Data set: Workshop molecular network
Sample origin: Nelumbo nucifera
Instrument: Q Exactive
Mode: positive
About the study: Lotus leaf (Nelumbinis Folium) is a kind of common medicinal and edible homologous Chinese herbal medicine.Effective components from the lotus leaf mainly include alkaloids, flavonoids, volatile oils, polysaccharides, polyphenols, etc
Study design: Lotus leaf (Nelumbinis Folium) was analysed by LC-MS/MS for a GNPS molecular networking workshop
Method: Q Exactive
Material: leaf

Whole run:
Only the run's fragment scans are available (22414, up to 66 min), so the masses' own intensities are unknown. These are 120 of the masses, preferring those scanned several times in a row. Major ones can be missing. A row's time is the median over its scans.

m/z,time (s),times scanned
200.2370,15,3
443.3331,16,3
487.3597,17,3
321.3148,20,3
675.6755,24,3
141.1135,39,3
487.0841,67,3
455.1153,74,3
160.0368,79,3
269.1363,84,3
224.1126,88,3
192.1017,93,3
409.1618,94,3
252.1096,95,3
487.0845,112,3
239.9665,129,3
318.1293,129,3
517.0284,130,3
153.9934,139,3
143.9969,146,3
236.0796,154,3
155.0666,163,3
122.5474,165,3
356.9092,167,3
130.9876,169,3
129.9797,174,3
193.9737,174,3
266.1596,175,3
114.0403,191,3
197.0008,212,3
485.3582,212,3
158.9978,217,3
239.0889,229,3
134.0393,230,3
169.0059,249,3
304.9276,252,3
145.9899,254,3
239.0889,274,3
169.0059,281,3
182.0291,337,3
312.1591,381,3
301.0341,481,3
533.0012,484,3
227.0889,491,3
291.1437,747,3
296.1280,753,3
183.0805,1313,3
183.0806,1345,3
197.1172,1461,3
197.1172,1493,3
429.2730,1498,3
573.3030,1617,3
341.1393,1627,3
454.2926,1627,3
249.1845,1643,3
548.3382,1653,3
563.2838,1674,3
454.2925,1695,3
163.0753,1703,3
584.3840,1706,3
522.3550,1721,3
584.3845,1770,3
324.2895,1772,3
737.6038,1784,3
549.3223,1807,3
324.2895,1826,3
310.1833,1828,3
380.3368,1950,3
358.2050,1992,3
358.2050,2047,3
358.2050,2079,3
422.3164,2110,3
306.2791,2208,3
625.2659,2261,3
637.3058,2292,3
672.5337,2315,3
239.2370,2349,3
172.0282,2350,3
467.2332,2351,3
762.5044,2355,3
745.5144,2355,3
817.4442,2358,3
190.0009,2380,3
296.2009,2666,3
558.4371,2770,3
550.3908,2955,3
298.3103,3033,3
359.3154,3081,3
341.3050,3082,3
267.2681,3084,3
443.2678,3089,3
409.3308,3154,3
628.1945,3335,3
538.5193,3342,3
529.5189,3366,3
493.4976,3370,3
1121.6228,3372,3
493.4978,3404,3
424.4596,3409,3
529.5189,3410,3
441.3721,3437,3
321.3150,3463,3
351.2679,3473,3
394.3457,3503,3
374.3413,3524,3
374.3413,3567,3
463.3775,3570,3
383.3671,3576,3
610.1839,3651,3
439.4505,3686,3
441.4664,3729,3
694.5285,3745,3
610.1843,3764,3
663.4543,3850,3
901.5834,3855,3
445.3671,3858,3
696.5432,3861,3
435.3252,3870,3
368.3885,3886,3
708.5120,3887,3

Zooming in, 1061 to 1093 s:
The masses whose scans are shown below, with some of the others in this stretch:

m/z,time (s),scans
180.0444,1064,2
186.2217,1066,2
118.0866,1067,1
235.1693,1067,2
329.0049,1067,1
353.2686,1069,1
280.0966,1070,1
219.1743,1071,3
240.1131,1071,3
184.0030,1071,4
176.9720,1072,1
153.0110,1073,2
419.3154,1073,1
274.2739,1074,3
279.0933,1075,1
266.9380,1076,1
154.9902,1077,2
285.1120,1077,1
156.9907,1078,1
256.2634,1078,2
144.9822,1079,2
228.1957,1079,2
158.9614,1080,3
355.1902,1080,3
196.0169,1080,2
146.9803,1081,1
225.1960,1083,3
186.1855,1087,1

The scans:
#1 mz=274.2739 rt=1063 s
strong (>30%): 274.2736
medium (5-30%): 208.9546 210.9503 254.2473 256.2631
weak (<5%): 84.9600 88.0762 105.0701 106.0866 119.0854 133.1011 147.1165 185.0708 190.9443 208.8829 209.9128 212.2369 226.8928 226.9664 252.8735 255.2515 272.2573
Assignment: Ion formula C16H36NO2+; adduct and structure open.

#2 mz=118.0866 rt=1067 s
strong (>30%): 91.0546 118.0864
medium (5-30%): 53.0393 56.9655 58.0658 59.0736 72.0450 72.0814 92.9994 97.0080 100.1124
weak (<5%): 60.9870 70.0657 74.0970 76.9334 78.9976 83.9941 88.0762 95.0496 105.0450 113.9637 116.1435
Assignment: Ion formula probably C5H12NO2+.

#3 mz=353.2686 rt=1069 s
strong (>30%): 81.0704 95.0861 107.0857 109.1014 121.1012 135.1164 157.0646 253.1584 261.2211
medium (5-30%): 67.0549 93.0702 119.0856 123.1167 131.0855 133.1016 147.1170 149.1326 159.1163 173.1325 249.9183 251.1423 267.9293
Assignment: Ion formula C21H37O4+; adduct and structure open. Confidence 1.00.
Peak assignments: 261.2211 C18H29O+; 173.1325 C13H17+; 159.1163 C12H15+; 157.0646 C11H9O+; 149.1326 C11H17+; 147.1170 C11H15+; 135.1164 C10H15+; 133.1016 C10H13+; 131.0855 C10H11+; 123.1167 C9H15+; 121.1012 C9H13+; 119.0856 C9H11+; 109.1014 C8H13+; 107.0857 C8H11+; 95.0861 C7H11+; 93.0702 C7H9+; 81.0704 C6H9+; 67.0549 C5H7+

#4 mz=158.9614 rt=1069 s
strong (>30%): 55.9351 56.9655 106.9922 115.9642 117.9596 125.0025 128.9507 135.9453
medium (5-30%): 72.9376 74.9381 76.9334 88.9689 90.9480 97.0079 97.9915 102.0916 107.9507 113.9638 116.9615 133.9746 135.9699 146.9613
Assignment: Likely salt cluster ion. Confidence 0.80.

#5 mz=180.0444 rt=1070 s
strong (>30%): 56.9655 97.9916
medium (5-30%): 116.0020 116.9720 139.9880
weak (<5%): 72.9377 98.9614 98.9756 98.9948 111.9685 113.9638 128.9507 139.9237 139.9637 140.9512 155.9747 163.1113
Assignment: Reads as calcium adduct ion (CaC6H10N3O+). Confidence 0.94.

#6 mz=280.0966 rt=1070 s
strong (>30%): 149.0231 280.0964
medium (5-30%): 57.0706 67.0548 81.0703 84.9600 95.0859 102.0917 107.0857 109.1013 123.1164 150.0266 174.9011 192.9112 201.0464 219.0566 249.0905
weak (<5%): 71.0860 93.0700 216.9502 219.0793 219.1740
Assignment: Ion formula probably C17H14NO3+. Confidence 0.60.
Peak assignments: 280.0964 precursor; 149.0231 C8H5O3+; 93.0700 C7H9+; 67.0548 C5H7+

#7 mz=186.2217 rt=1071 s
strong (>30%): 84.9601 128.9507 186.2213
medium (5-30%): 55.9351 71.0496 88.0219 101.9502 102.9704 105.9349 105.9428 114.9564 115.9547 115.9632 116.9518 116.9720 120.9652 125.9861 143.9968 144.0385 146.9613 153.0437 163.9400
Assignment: Likely inorganic or metal-containing ion. Confidence 0.80.

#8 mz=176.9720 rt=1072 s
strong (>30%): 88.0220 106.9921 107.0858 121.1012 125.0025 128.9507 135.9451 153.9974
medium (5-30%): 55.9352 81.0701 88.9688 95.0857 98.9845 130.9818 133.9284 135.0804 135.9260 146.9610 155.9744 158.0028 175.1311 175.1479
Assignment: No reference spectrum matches. Formula: undetermined. Precursor loses CH2O to 146.9610.

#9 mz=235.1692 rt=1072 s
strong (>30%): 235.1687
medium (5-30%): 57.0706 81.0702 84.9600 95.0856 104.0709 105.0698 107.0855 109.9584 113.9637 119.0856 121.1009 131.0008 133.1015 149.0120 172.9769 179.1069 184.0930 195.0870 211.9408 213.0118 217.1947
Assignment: Ion formula C15H23O2+; adduct and structure open. Confidence 0.99.
Ranked candidates for C15H22O2 [M+H]+: Artemisinic acid, C=C(C(=O)O)C1CCC(C)C2CCC(C)=CC12, p=10%; not listed, p=90%
Peak assignments: 235.1687 precursor; 179.1069 C11H15O2+; 133.1015 C10H13+; 121.1009 C9H13+; 119.0856 C9H11+; 107.0855 C8H11+; 105.0698 C8H9+; 95.0856 C7H11+; 81.0702 C6H9+; 57.0706 C4H9+

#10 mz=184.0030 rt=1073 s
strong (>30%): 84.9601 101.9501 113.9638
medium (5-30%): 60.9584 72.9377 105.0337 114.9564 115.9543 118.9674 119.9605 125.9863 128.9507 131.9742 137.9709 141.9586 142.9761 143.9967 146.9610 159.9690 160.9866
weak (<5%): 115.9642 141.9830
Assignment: Likely inorganic or metal-containing ion. Confidence 0.80.

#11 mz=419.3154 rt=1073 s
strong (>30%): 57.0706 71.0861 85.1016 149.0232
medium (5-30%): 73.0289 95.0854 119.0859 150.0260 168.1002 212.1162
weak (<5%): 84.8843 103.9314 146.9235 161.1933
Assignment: Likely formula C26H42O4 ([M+H]+, ion C26H43O4+). Confidence 0.97.
Peak assignments: 149.0232 C8H5O3+; 119.0859 C9H11+; 95.0854 C7H11+; 85.1016 C6H13+; 73.0289 C3H5O2+; 71.0861 C5H11+; 57.0706 C4H9+

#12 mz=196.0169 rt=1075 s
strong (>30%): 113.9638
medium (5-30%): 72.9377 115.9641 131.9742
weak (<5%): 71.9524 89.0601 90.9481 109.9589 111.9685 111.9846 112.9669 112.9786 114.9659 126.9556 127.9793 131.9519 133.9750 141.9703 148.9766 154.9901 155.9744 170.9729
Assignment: Likely inorganic or metal-containing ion. Confidence 0.80.

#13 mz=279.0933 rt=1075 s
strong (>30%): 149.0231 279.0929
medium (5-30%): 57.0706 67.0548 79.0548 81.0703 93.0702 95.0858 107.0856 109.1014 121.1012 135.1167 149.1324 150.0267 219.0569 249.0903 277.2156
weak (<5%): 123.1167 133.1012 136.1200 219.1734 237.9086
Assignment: Ion formula probably C18H16OP+. This spectrum alone may not be enough to confirm it.

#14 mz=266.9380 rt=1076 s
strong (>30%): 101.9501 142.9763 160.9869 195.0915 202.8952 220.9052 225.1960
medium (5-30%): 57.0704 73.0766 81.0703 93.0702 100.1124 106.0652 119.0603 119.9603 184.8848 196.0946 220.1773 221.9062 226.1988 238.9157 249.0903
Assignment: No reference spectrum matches. Formula: undetermined. Small ions: 57.0704 C4H9+.

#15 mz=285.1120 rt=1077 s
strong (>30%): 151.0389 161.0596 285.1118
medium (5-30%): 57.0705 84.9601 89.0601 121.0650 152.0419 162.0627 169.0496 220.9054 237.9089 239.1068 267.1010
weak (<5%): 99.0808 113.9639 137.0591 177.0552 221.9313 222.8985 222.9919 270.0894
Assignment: Likely formula C17H16O4 ([M+H]+, ion C17H17O4+). Confidence 0.99.
Ranked candidates for C17H16O4 [M+H]+: Isoliquiritigenin 4,4'-dimethyl ether, COc1ccc(C=CC(=O)c2ccc(OC)cc2O)cc1, p=6%; COc1ccc(C2CC(=O)c3ccc(OC)cc3O2)cc1, p=4%; not listed, p=90%
Peak assignments: 285.1118 precursor; 267.1010 C17H15O3+; 239.1068 C16H15O2+; 169.0496 C8H9O4+; 161.0596 C10H9O2+; 151.0389 C8H7O3+; 121.0650 C8H9O+; 99.0808 C6H11O+; 57.0705 C4H9+

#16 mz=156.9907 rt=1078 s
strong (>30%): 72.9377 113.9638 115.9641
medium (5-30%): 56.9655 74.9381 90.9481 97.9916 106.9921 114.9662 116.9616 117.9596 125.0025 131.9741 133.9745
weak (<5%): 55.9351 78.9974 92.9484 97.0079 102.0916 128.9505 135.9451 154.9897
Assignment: Likely inorganic or metal-containing ion. Confidence 0.80.

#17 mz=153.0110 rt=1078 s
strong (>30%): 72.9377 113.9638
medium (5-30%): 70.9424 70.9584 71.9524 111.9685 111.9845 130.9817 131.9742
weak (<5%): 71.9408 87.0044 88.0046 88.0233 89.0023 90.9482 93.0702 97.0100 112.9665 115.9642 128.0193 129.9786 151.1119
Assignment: Likely inorganic or metal-containing ion. Confidence 0.80.

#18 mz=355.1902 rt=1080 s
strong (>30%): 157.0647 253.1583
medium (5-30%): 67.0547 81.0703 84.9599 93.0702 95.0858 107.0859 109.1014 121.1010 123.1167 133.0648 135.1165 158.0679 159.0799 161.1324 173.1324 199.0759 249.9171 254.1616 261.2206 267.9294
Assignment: Likely formula C22H26O4 ([M+H]+, ion C22H27O4+). Confidence 0.93.
Ranked candidates for C22H26O4 [M+H]+: CC(=O)Oc1ccc2c(c1)CCC1C2=CCC2(C)C(OC(C)=O)CCC12, p=35%; not listed, p=65%
Peak assignments: 253.1583 C18H21O+; 199.0759 C13H11O2+; 173.1324 C13H17+; 161.1324 C12H17+; 159.0799 C11H11O+; 157.0647 C11H9O+; 135.1165 C10H15+; 133.0648 C9H9O+; 123.1167 C9H15+; 121.1010 C9H13+; 109.1014 C8H13+; 107.0859 C8H11+; 95.0858 C7H11+; 93.0702 C7H9+; 81.0703 C6H9+; 67.0547 C5H7+

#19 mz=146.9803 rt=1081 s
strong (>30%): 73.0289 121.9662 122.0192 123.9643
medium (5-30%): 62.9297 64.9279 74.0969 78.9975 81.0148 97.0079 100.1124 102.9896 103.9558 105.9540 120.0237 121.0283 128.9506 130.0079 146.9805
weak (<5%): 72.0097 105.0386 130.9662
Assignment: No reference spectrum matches. Formula: undetermined.

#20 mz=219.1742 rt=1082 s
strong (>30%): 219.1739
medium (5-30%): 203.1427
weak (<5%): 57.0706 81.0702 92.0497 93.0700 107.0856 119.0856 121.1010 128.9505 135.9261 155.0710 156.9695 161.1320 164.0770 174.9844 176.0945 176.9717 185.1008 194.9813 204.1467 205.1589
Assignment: Ion formula C15H23O+; adduct and structure open. Confidence 1.00.
Ranked candidates for C15H24O2 [M+H-H2O]+: 3,5-Di-tert-butyl-4-hydroxybenzyl alcohol, CC(C)(C)c1cc(CO)cc(C(C)(C)C)c1O, p=29%; 2,6-di-tert-butyl-4-methoxyphenol, COc1cc(C(C)(C)C)c(O)c(C(C)(C)C)c1, p=5%; not listed, p=66%
Peak assignments: 219.1739 precursor; 205.1589 C14H21O+; 203.1427 C14H19O+; 161.1320 C12H17+; 121.1010 C9H13+; 119.0856 C9H11+; 107.0856 C8H11+; 93.0700 C7H9+; 81.0702 C6H9+; 57.0706 C4H9+

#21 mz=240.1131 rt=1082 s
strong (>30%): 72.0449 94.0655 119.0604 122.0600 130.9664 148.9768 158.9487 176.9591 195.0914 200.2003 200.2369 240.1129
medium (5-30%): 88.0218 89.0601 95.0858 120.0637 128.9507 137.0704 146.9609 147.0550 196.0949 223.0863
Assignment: Likely formula C14H13N3O ([M+H]+, ion C14H14N3O+).

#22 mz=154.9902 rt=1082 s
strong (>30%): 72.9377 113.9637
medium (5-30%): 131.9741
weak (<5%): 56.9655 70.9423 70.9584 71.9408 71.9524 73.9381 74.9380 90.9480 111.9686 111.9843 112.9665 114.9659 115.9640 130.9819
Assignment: Likely inorganic or metal-containing ion. Confidence 0.80.

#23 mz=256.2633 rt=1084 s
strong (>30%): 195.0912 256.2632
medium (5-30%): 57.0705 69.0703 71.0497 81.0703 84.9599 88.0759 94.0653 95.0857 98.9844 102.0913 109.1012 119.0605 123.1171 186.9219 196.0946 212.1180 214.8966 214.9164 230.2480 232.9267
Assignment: Ion formula C16H34NO+; adduct and structure open.

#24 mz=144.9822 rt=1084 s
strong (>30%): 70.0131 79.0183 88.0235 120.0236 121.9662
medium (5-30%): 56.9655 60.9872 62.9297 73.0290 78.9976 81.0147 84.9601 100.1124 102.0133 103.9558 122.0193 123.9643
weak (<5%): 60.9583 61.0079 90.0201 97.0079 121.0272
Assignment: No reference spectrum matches. Formula: undetermined. Precursor loses C2H4O2 to 84.9601.

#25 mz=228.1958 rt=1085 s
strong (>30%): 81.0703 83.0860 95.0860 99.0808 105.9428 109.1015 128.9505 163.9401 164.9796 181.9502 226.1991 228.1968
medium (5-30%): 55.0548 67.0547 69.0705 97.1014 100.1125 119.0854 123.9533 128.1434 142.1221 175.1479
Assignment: Ion formula C13H26NO2+; adduct and structure open. Confidence 0.99.
Peak assignments: 228.1968 precursor; 175.1479 C13H19+; 119.0854 C9H11+; 109.1015 C8H13+; 99.0808 C6H11O+; 97.1014 C7H13+; 95.0860 C7H11+; 83.0860 C6H11+; 81.0703 C6H9+; 69.0705 C5H9+; 67.0547 C5H7+; 55.0548 C4H7+

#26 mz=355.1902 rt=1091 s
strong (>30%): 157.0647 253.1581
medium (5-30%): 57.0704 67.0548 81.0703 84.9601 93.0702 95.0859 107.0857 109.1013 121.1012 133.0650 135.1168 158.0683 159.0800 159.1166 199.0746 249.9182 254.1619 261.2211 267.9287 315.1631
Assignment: Likely formula C22H26O4 ([M+H]+, ion C22H27O4+). Confidence 0.93.
Ranked candidates for C22H26O4 [M+H]+: CC(=O)Oc1ccc2c(c1)CCC1C2=CCC2(C)C(OC(C)=O)CCC12, p=35%; not listed, p=65%
Peak assignments: 253.1581 C18H21O+; 159.1166 C12H15+; 159.0800 C11H11O+; 157.0647 C11H9O+; 135.1168 C10H15+; 133.0650 C9H9O+; 121.1012 C9H13+; 109.1013 C8H13+; 107.0857 C8H11+; 95.0859 C7H11+; 93.0702 C7H9+; 81.0703 C6H9+; 67.0548 C5H7+; 57.0704 C4H9+

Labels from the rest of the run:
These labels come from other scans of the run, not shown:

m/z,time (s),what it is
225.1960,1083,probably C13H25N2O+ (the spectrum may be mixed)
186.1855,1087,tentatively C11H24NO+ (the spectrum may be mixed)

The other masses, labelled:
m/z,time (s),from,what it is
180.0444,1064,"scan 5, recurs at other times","probably a calcium adduct ion (perhaps background, or a peak's tail)"
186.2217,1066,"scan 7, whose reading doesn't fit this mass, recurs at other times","unlabelled (perhaps background, or a peak's tail)"
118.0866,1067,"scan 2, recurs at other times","tentatively C5H12NO2+ (perhaps background, or a peak's tail)"
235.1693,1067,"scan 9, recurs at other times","C15H23O2+ (perhaps background, or a peak's tail)"
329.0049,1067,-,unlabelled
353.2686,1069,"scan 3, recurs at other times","C21H37O4+ (perhaps background, or a peak's tail)"
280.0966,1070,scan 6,tentatively C17H14NO3+
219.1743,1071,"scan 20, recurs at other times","C15H23O+ (perhaps background, or a peak's tail)"
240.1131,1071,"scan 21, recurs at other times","probably C14H13N3O [M+H]+ (perhaps background, or a peak's tail)"
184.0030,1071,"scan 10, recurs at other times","probably an inorganic or metal-containing ion (perhaps background, or a peak's tail)"
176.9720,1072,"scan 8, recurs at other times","unlabelled (perhaps background, or a peak's tail)"
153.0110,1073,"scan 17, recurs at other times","probably an inorganic or metal-containing ion (perhaps background, or a peak's tail)"
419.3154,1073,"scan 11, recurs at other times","probably C26H42O4 [M+H]+ (perhaps background, or a peak's tail)"
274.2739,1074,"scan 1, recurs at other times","probably C16H36NO2+ (perhaps background, or a peak's tail)"
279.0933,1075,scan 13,tentatively C18H16OP+
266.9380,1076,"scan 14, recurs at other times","unlabelled (perhaps background, or a peak's tail)"
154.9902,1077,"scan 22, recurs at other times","probably an inorganic or metal-containing ion (perhaps background, or a peak's tail)"
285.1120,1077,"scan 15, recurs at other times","probably C17H16O4 [M+H]+ (perhaps background, or a peak's tail)"
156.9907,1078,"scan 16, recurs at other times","probably an inorganic or metal-containing ion (perhaps background, or a peak's tail)"
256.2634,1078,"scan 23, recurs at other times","probably C16H34NO+ (perhaps background, or a peak's tail)"
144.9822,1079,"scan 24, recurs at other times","unlabelled (perhaps background, or a peak's tail)"
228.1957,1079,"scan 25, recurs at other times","C13H26NO2+ (perhaps background, or a peak's tail)"
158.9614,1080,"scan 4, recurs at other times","probably a salt cluster ion (perhaps background, or a peak's tail)"
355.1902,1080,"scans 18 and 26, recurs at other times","probably C22H26O4 [M+H]+ (perhaps background, or a peak's tail)"
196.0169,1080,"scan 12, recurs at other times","probably an inorganic or metal-containing ion (perhaps background, or a peak's tail)"
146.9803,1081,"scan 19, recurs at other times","unlabelled (perhaps background, or a peak's tail)"